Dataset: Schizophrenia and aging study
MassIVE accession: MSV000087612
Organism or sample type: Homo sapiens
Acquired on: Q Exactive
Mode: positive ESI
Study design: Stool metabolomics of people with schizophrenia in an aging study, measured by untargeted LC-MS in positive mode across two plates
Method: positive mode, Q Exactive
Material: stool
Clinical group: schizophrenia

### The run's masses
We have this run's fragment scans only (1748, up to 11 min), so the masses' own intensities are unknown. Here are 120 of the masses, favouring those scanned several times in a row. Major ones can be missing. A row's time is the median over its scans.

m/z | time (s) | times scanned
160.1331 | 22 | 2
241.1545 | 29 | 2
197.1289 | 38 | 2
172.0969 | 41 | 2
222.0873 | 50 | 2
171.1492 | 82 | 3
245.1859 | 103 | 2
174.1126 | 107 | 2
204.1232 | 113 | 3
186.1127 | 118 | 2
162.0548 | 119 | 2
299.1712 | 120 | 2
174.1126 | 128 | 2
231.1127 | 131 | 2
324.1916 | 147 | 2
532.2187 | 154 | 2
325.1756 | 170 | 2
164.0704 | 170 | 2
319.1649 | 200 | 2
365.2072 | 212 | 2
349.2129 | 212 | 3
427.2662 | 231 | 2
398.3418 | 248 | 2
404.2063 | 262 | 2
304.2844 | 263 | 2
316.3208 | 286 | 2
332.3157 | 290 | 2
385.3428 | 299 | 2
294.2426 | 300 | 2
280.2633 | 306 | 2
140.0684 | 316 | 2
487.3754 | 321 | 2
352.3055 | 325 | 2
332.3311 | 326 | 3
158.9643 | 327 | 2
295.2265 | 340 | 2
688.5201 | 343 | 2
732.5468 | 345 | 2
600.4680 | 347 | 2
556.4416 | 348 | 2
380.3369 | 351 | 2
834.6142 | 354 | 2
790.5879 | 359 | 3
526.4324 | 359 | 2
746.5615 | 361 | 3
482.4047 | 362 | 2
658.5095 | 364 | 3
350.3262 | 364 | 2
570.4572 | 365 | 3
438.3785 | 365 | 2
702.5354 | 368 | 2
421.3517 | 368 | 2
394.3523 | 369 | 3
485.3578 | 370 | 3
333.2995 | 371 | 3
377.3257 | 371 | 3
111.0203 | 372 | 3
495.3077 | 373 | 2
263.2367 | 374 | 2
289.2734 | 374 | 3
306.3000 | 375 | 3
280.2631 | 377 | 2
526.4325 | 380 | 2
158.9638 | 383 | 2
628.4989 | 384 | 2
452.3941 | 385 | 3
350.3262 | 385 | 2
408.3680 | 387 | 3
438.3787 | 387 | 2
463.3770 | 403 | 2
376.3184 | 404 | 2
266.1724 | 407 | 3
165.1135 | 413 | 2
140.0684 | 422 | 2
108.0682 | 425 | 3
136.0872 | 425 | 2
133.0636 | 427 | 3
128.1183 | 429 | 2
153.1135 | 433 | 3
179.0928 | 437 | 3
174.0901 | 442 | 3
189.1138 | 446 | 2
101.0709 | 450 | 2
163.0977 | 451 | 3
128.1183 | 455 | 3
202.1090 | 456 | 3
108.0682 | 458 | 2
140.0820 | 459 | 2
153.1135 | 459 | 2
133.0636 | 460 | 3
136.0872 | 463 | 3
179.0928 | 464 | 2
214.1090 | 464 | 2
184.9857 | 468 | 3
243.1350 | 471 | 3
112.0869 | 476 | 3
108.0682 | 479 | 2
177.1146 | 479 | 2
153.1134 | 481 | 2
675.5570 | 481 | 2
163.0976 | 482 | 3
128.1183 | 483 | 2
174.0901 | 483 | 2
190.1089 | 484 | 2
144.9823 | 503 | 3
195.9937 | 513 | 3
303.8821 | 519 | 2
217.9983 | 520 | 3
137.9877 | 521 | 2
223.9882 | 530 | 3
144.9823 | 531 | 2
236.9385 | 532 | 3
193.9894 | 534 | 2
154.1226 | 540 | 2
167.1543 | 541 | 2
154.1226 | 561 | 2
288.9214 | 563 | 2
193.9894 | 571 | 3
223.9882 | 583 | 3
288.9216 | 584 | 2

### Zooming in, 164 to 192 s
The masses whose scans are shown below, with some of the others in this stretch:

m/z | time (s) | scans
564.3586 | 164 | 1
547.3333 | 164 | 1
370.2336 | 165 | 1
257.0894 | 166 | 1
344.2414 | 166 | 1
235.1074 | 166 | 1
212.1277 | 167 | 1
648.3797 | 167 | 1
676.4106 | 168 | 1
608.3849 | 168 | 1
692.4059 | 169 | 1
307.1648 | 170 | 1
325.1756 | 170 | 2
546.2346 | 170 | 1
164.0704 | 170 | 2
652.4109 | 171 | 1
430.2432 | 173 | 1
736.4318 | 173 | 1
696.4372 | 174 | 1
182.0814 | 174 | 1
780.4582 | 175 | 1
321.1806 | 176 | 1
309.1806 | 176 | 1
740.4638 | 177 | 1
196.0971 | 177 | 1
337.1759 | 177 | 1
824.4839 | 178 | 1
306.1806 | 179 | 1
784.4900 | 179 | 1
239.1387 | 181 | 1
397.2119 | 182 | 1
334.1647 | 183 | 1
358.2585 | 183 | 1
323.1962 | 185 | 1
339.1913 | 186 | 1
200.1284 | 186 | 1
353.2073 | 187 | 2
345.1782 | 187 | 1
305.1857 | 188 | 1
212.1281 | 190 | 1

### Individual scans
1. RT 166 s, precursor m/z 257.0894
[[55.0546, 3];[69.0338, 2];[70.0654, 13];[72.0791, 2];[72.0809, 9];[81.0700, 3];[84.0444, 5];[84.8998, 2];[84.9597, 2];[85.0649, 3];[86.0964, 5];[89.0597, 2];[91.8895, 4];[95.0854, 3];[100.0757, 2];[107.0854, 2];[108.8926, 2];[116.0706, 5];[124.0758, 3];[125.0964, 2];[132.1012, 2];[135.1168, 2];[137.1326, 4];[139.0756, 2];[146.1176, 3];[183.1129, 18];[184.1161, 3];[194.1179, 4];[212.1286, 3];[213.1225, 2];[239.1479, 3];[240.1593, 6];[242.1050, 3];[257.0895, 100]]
Composition C12H14N2NaO3+; not identified further. This ion alone may not settle the call.

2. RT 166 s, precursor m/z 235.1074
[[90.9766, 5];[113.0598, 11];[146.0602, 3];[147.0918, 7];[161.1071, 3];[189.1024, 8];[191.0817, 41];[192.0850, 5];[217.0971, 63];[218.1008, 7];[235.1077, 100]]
Tentatively 4-(2-hydroxyethyl)-6,7-dimethyl-1H-quinoxaline-2,3-dione, Cc1cc2[nH]c(=O)c(=O)n(CCO)c2cc1C (C12H14N2O3, [M+H]+). (p = 0.54).
Structure candidates for C12H14N2O3 [M+H]+, most likely first:
  4-(2-hydroxyethyl)-6,7-dimethyl-1H-quinoxaline-2,3-dione, Cc1cc2[nH]c(=O)c(=O)n(CCO)c2cc1C (0.54)
  other (0.46)
Annotated peaks:
  113.0598 C6H9O2+
  146.0602 C9H8NO+ loss of C3H7NO2
  147.0918 C9H11N2+ loss of C3H4O3
  161.1071 C10H13N2+ loss of C2H2O3
  189.1024 C11H13N2O+ loss of CH2O2
  191.0817 C10H11N2O2+ loss of C2H4O
  217.0971 C12H13N2O2+ loss of H2O
  235.1077 C12H15N2O3+ precursor

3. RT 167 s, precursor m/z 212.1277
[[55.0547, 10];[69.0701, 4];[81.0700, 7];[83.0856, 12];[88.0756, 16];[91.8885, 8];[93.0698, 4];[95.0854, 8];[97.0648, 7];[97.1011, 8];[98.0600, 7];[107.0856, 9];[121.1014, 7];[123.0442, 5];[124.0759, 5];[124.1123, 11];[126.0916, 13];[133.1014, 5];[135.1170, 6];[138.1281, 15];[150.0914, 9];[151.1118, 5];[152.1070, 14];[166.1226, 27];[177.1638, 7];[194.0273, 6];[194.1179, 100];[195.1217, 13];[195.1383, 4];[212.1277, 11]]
Ion C11H18NO3+, likely [M+H]+ of C11H17NO3; structure open. (p = 0.82).
Annotated peaks:
  55.0547 C4H7+
  69.0701 C5H9+
  81.0700 C6H9+
  83.0856 C6H11+
  88.0756 C4H10NO+
  93.0698 C7H9+
  95.0854 C7H11+
  97.0648 C6H9O+
  97.1011 C7H13+
  98.0600 C5H8NO+
  107.0856 C8H11+
  121.1014 C9H13+ loss of C2H5NO3
  123.0442 C7H7O2+ loss of C4H11NO
  124.0759 C7H10NO+ loss of C4H8O2
  124.1123 C8H14N+ loss of C3H4O3
  126.0916 C7H12NO+ loss of C4H6O2
  133.1014 C10H13+ loss of CH5NO3
  135.1170 C10H15+ loss of CH3NO3
  138.1281 C9H16N+ loss of C2H2O3
  150.0914 C9H12NO+ loss of C2H6O2
  151.1118 C10H15O+ loss of CH3NO2
  152.1070 C9H14NO+ loss of C2H4O2
  166.1226 C10H16NO+ loss of CH2O2
  194.1179 C11H16NO2+ loss of H2O
  212.1277 C11H18NO3+ precursor

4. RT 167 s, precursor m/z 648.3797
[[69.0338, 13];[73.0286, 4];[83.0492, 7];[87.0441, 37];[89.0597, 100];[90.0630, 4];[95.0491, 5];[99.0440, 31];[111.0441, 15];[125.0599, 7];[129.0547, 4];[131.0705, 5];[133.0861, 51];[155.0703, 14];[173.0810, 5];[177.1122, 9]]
Ion C28H58NO15+, likely [M+NH4]+ of C28H54O15; structure open. (p = 0.96).
Structure candidates for C28H54O15 [M+NH4]+, most likely first:
  OCCOCCOCCOCCOCCOCCOC1COC2C(OCCOCCOCCOCCOCCO)COC12 (in silico) (0.14)
  other (0.86)
Annotated peaks:
  69.0338 C4H5O+
  73.0286 C3H5O2+
  83.0492 C5H7O+
  87.0441 C4H7O2+
  89.0597 C4H9O2+
  95.0491 C6H7O+
  99.0440 C5H7O2+
  111.0441 C6H7O2+
  125.0599 C7H9O2+
  129.0547 C6H9O3+
  131.0705 C6H11O3+
  133.0861 C6H13O3+
  155.0703 C8H11O3+
  173.0810 C8H13O4+
  177.1122 C8H17O4+

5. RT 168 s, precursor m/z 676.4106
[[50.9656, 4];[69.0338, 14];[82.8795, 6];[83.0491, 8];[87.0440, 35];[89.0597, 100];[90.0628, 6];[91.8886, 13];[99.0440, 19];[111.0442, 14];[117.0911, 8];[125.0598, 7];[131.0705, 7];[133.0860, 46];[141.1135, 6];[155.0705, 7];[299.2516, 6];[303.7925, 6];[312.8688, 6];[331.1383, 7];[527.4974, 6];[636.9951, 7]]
Ion formula probably C30H62NO15+. (p = 0.59).
Structure candidates for C30H58O15 [M+NH4]+, most likely first:
  CCOCCOCCOCCOCCOCCOC1COC2C(OCCOCCOCCOCCOCCOCCO)COC12 (in silico) (0.12)
  other (0.88)
Annotated peaks:
  69.0338 C4H5O+
  83.0491 C5H7O+
  87.0440 C4H7O2+
  89.0597 C4H9O2+
  99.0440 C5H7O2+
  111.0442 C6H7O2+
  117.0911 C6H13O2+
  125.0598 C7H9O2+
  131.0705 C6H11O3+
  133.0860 C6H13O3+
  155.0705 C8H11O3+
  331.1383 C15H23O8+

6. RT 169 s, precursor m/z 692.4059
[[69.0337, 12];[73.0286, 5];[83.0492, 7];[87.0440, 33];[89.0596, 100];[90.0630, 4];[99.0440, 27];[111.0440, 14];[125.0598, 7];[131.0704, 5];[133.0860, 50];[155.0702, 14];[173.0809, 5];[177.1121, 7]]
Ion C30H62NO16+, likely [M+NH4]+ of C30H58O16; structure open. (p = 0.97).
Annotated peaks:
  69.0337 C4H5O+
  73.0286 C3H5O2+
  83.0492 C5H7O+
  87.0440 C4H7O2+
  89.0596 C4H9O2+
  99.0440 C5H7O2+
  111.0440 C6H7O2+
  125.0598 C7H9O2+
  131.0704 C6H11O3+
  133.0860 C6H13O3+
  155.0702 C8H11O3+
  173.0809 C8H13O4+
  177.1121 C8H17O4+

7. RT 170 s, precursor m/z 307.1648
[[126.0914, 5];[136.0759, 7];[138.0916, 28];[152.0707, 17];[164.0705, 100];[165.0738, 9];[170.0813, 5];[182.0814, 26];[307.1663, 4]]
Composition C16H23N2O4+; not identified further. (p = 0.99).
Annotated peaks:
  126.0914 C7H12NO+
  136.0759 C8H10NO+
  138.0916 C8H12NO+
  152.0707 C8H10NO2+
  164.0705 C9H10NO2+
  170.0813 C8H12NO3+
  182.0814 C9H12NO3+
  307.1663 C16H23N2O4+ precursor

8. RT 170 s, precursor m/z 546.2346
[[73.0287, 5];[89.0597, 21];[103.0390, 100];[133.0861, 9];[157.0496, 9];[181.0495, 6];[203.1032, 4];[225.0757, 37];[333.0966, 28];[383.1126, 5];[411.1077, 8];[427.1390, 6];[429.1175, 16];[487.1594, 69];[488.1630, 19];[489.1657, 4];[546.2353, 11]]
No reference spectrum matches. Tentative formulas, best first: C28H36NO10+, score 0.18. Fragments with one fitting formula: 157.0496 C7H9O4+, 133.0861 C6H13O3+, 103.0390 C4H7O3+, 89.0597 C4H9O2+.

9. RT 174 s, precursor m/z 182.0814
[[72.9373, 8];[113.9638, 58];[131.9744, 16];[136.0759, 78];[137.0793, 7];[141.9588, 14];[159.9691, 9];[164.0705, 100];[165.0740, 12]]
Ion C9H12NO3+, likely [M+H]+ of C9H11NO3; structure open. (p = 0.90).
Annotated peaks:
  136.0759 C8H10NO+ loss of CH2O2
  164.0705 C9H10NO2+ loss of H2O

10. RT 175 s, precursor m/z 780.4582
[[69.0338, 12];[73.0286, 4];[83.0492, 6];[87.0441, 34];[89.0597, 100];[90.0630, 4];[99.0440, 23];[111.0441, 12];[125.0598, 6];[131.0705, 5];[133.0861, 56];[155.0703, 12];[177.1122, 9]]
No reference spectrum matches. Formula: undetermined. Fragments with one fitting formula: 155.0703 C8H11O3+, 133.0861 C6H13O3+, 131.0705 C6H11O3+, 125.0598 C7H9O2+, 111.0441 C6H7O2+, 99.0440 C5H7O2+, 89.0597 C4H9O2+, 87.0441 C4H7O2+, 83.0492 C5H7O+, 69.0338 C4H5O+.

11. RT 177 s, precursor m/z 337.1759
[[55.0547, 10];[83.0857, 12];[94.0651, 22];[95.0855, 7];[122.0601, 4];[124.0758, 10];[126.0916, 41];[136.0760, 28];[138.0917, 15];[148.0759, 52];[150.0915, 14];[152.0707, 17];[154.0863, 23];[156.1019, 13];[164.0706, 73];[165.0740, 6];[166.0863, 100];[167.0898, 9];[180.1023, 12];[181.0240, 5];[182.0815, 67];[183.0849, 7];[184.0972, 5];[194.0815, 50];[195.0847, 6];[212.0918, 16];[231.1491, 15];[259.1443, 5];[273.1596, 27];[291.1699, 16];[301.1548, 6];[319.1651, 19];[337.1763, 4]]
Ion C17H25N2O5+, likely [M+H]+ of C17H24N2O5; structure open. (p = 0.84).
Annotated peaks:
  55.0547 C4H7+
  83.0857 C6H11+
  94.0651 C6H8N+
  95.0855 C7H11+
  122.0601 C7H8NO+
  124.0758 C7H10NO+
  126.0916 C7H12NO+
  136.0760 C8H10NO+
  138.0917 C8H12NO+
  148.0759 C9H10NO+
  150.0915 C9H12NO+
  152.0707 C8H10NO2+
  154.0863 C8H12NO2+
  156.1019 C8H14NO2+
  164.0706 C9H10NO2+
  166.0863 C9H12NO2+
  180.1023 C10H14NO2+
  181.0240 C7H5N2O4+
  182.0815 C9H12NO3+
  184.0972 C9H14NO3+
  194.0815 C10H12NO3+
  212.0918 C10H14NO4+
  231.1491 C14H19N2O+
  259.1443 C15H19N2O2+ loss of C2H6O3
  273.1596 C16H21N2O2+ loss of CH2O2 + H2O
  291.1699 C16H23N2O3+ loss of CH2O2
  301.1548 C17H21N2O3+ loss of 2 H2O
  319.1651 C17H23N2O4+ loss of H2O
  337.1763 C17H25N2O5+ precursor

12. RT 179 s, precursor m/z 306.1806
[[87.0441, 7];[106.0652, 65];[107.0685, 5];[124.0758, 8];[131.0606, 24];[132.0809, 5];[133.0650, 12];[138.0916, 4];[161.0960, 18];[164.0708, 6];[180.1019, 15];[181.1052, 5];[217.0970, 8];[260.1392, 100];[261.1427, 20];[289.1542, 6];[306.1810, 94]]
Precursor ion composition C16H24N3O3+; no structure assigned.
Annotated peaks:
  87.0441 C4H7O2+
  106.0652 C7H8N+
  124.0758 C7H10NO+
  131.0606 C8H7N2+
  132.0809 C9H10N+
  133.0650 C9H9O+
  138.0916 C8H12NO+
  161.0960 C11H13O+
  164.0708 C9H10NO2+
  180.1019 C10H14NO2+
  217.0970 C12H13N2O2+ loss of C4H11NO
  260.1392 C14H18N3O2+ loss of C2H6O
  289.1542 C16H21N2O3+ loss of NH3
  306.1810 C16H24N3O3+ precursor

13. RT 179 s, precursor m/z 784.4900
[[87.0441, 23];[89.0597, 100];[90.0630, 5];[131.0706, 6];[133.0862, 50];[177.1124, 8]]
[M+NH4]+ of C34H70O18, probably HO-PEG17-OH, OCCOCCOCCOCCOCCOCCOCCOCCOCCOCCOCCOCCOCCOCCOCCOCCOCCO. (p = 0.85). Class: Organooxygen compounds.
Structure candidates for C34H70O18 [M+NH4]+, most likely first:
  HO-PEG17-OH, OCCOCCOCCOCCOCCOCCOCCOCCOCCOCCOCCOCCOCCOCCOCCOCCOCCO (0.85)
  other (0.15)
Annotated peaks:
  87.0441 C4H7O2+
  89.0597 C4H9O2+ from *CCOCCO
  131.0706 C6H11O3+
  133.0862 C6H13O3+ from *CCOCCOCCO
  177.1124 C8H17O4+ from *CCOCCOCCOCCO

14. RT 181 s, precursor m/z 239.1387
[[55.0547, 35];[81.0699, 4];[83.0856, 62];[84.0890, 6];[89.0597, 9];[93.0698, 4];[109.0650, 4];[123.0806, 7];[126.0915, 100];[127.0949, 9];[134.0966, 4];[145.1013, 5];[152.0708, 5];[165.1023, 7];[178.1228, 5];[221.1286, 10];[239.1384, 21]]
Composition C12H19N2O3+; not identified further. (p = 0.99).
Annotated peaks:
  55.0547 C4H7+
  81.0699 C6H9+
  83.0856 C6H11+
  93.0698 C7H9+
  109.0650 C7H9O+
  123.0806 C8H11O+
  126.0915 C7H12NO+
  134.0966 C9H12N+
  145.1013 C11H13+ loss of CH6N2O3
  152.0708 C8H10NO2+ loss of C4H9NO
  165.1023 C9H13N2O+ loss of C3H6O2
  178.1228 C11H16NO+ loss of CH3NO2
  221.1286 C12H17N2O2+ loss of H2O
  239.1384 C12H19N2O3+ precursor

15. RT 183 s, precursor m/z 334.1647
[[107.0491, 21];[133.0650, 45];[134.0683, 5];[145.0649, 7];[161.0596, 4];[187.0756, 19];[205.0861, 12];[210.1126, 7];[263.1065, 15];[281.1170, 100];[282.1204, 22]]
Ion C18H24NO5+, likely [M+NH4]+ of C18H20O5; structure open. (p = 0.98).
Annotated peaks:
  107.0491 C7H7O+
  133.0650 C9H9O+
  145.0649 C10H9O+
  161.0596 C10H9O2+
  187.0756 C12H11O2+
  205.0861 C12H13O3+
  210.1126 C11H16NO3+
  263.1065 C18H15O2+
  281.1170 C18H17O3+ loss of 2 H2O + NH3

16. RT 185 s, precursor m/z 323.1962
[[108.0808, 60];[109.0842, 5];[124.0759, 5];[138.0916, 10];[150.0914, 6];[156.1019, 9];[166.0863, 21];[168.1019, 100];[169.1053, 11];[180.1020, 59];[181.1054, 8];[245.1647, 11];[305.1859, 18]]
Ion formula probably C17H27N2O4+. (p = 0.64).
Annotated peaks:
  108.0808 C7H10N+
  124.0759 C7H10NO+
  138.0916 C8H12NO+
  150.0914 C9H12NO+
  156.1019 C8H14NO2+
  166.0863 C9H12NO2+
  168.1019 C9H14NO2+
  180.1020 C10H14NO2+
  245.1647 C15H21N2O+ loss of C2H6O3
  305.1859 C17H25N2O3+ loss of H2O

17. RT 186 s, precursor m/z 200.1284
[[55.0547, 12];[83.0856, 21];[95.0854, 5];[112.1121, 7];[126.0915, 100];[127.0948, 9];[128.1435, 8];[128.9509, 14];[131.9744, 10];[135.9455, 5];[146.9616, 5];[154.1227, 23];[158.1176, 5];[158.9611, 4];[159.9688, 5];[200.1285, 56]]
Composition C10H18NO3+; not identified further. (p = 0.97).
Annotated peaks:
  55.0547 C4H7+
  83.0856 C6H11+
  95.0854 C7H11+
  112.1121 C7H14N+ loss of C3H4O3
  126.0915 C7H12NO+ loss of C3H6O2
  128.1435 C8H18N+ loss of C2O3
  154.1227 C9H16NO+ loss of CH2O2
  158.1176 C8H16NO2+ loss of C2H2O
  200.1285 C10H18NO3+ precursor

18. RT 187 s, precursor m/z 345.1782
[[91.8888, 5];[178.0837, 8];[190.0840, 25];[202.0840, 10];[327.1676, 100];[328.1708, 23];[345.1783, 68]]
Ion formula probably C17H26N2NaO4+. (p = 0.89). Class: Carboxylic acids and derivatives. This ion alone may not settle the call.
Annotated peaks:
  178.0837 C8H13NNaO2+
  190.0840 C9H13NNaO2+
  202.0840 C10H13NNaO2+
  327.1676 C17H24N2NaO3+ loss of H2O
  345.1783 C17H26N2NaO4+ precursor

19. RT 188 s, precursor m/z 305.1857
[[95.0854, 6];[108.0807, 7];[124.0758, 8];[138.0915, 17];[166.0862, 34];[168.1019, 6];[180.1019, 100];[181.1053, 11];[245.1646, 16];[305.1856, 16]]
Composition C17H25N2O3+; not identified further. (p = 0.98).
Annotated peaks:
  95.0854 C7H11+
  108.0807 C7H10N+
  124.0758 C7H10NO+
  138.0915 C8H12NO+
  166.0862 C9H12NO2+
  168.1019 C9H14NO2+
  180.1019 C10H14NO2+
  245.1646 C15H21N2O+ loss of C2H4O2
  305.1856 C17H25N2O3+ precursor

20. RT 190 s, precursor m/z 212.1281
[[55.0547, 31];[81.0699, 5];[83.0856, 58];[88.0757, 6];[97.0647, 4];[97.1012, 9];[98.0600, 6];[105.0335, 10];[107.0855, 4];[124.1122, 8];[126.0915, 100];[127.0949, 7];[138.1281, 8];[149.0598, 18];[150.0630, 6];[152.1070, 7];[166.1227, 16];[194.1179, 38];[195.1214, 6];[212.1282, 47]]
Composition C11H18NO3+; not identified further. (p = 1.00).
Annotated peaks:
  55.0547 C4H7+
  81.0699 C6H9+
  83.0856 C6H11+
  88.0757 C4H10NO+
  97.0647 C6H9O+
  97.1012 C7H13+
  98.0600 C5H8NO+
  105.0335 C7H5O+
  107.0855 C8H11+
  124.1122 C8H14N+ loss of C3H4O3
  126.0915 C7H12NO+ loss of C4H6O2
  138.1281 C9H16N+ loss of C2H2O3
  149.0598 C9H9O2+
  152.1070 C9H14NO+ loss of C2H4O2
  166.1227 C10H16NO+ loss of CH2O2
  194.1179 C11H16NO2+ loss of H2O
  212.1282 C11H18NO3+ precursor

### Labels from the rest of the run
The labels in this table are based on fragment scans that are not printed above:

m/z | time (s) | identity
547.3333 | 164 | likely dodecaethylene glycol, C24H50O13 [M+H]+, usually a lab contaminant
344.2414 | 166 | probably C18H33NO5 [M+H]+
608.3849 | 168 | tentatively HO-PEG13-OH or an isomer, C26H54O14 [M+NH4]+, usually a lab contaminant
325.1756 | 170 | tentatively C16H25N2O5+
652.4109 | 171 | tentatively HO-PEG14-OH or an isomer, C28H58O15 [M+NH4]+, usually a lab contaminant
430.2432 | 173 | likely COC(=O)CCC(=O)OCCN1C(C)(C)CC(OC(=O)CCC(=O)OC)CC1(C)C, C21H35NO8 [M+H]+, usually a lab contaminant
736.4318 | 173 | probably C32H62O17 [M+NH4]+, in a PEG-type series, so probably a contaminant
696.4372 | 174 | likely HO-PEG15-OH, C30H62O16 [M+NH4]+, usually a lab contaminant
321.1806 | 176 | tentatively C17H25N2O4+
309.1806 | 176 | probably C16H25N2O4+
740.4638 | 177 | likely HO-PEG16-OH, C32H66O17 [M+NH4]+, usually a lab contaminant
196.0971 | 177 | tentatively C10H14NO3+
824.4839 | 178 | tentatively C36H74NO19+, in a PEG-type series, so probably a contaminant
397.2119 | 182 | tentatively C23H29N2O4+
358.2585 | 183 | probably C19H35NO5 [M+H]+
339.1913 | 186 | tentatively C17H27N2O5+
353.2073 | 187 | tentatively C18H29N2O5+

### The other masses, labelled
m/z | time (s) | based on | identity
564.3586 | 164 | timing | probably [M+NH4]+ of the molecule that gives 547.3333 (likely dodecaethylene glycol), usually a lab contaminant
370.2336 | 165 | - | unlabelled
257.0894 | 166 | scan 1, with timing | probably [M+Na]+ of the molecule that gives 235.1074 (C12H14N2O3)
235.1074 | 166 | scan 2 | tentatively 4-(2-hydroxyethyl)-6,7-dimethyl-1H-quinoxaline-2,3-dione, C12H14N2O3 [M+H]+
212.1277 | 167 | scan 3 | probably C11H17NO3 [M+H]+
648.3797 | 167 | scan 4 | probably C28H54O15 [M+NH4]+, in a PEG-type series, so probably a contaminant
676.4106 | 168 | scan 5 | tentatively C30H62NO15+
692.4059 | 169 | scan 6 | probably C30H58O16 [M+NH4]+, in a PEG-type series, so probably a contaminant
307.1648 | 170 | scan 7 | C16H23N2O4+
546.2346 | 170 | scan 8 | unlabelled
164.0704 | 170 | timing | probably [M+H-H2O]+ of the molecule that gives 182.0814 (C9H11NO3)
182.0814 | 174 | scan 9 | probably C9H11NO3 [M+H]+
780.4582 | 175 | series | likely a PEG-type polymer or detergent, one of a series 44.026 Da apart in neutral mass
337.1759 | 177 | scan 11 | probably C17H24N2O5 [M+H]+
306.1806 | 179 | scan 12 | C16H24N3O3+
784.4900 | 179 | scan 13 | likely HO-PEG17-OH, C34H70O18 [M+NH4]+, usually a lab contaminant
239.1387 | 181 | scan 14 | C12H19N2O3+
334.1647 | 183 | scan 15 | probably C18H20O5 [M+NH4]+
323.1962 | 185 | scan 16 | tentatively C17H27N2O4+
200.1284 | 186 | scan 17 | C10H18NO3+
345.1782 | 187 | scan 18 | tentatively C17H26N2NaO4+
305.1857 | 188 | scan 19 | C17H25N2O3+
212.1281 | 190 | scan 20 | C11H18NO3+

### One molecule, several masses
- At 164 s, 2 masses probably come from one molecule, likely dodecaethylene glycol (C24H50O13), usually a lab contaminant: 547.3333 [M+H]+ and 564.3586 [M+NH4]+.
- At 166 s, 2 masses probably come from one molecule, tentatively 4-(2-hydroxyethyl)-6,7-dimethyl-1H-quinoxaline-2,3-dione (C12H14N2O3): 235.1074 [M+H]+ and 257.0894 [M+Na]+.
- At 174 s, 2 masses probably come from one molecule, C9H11NO3: 182.0814 [M+H]+ and 164.0704 [M+H-H2O]+.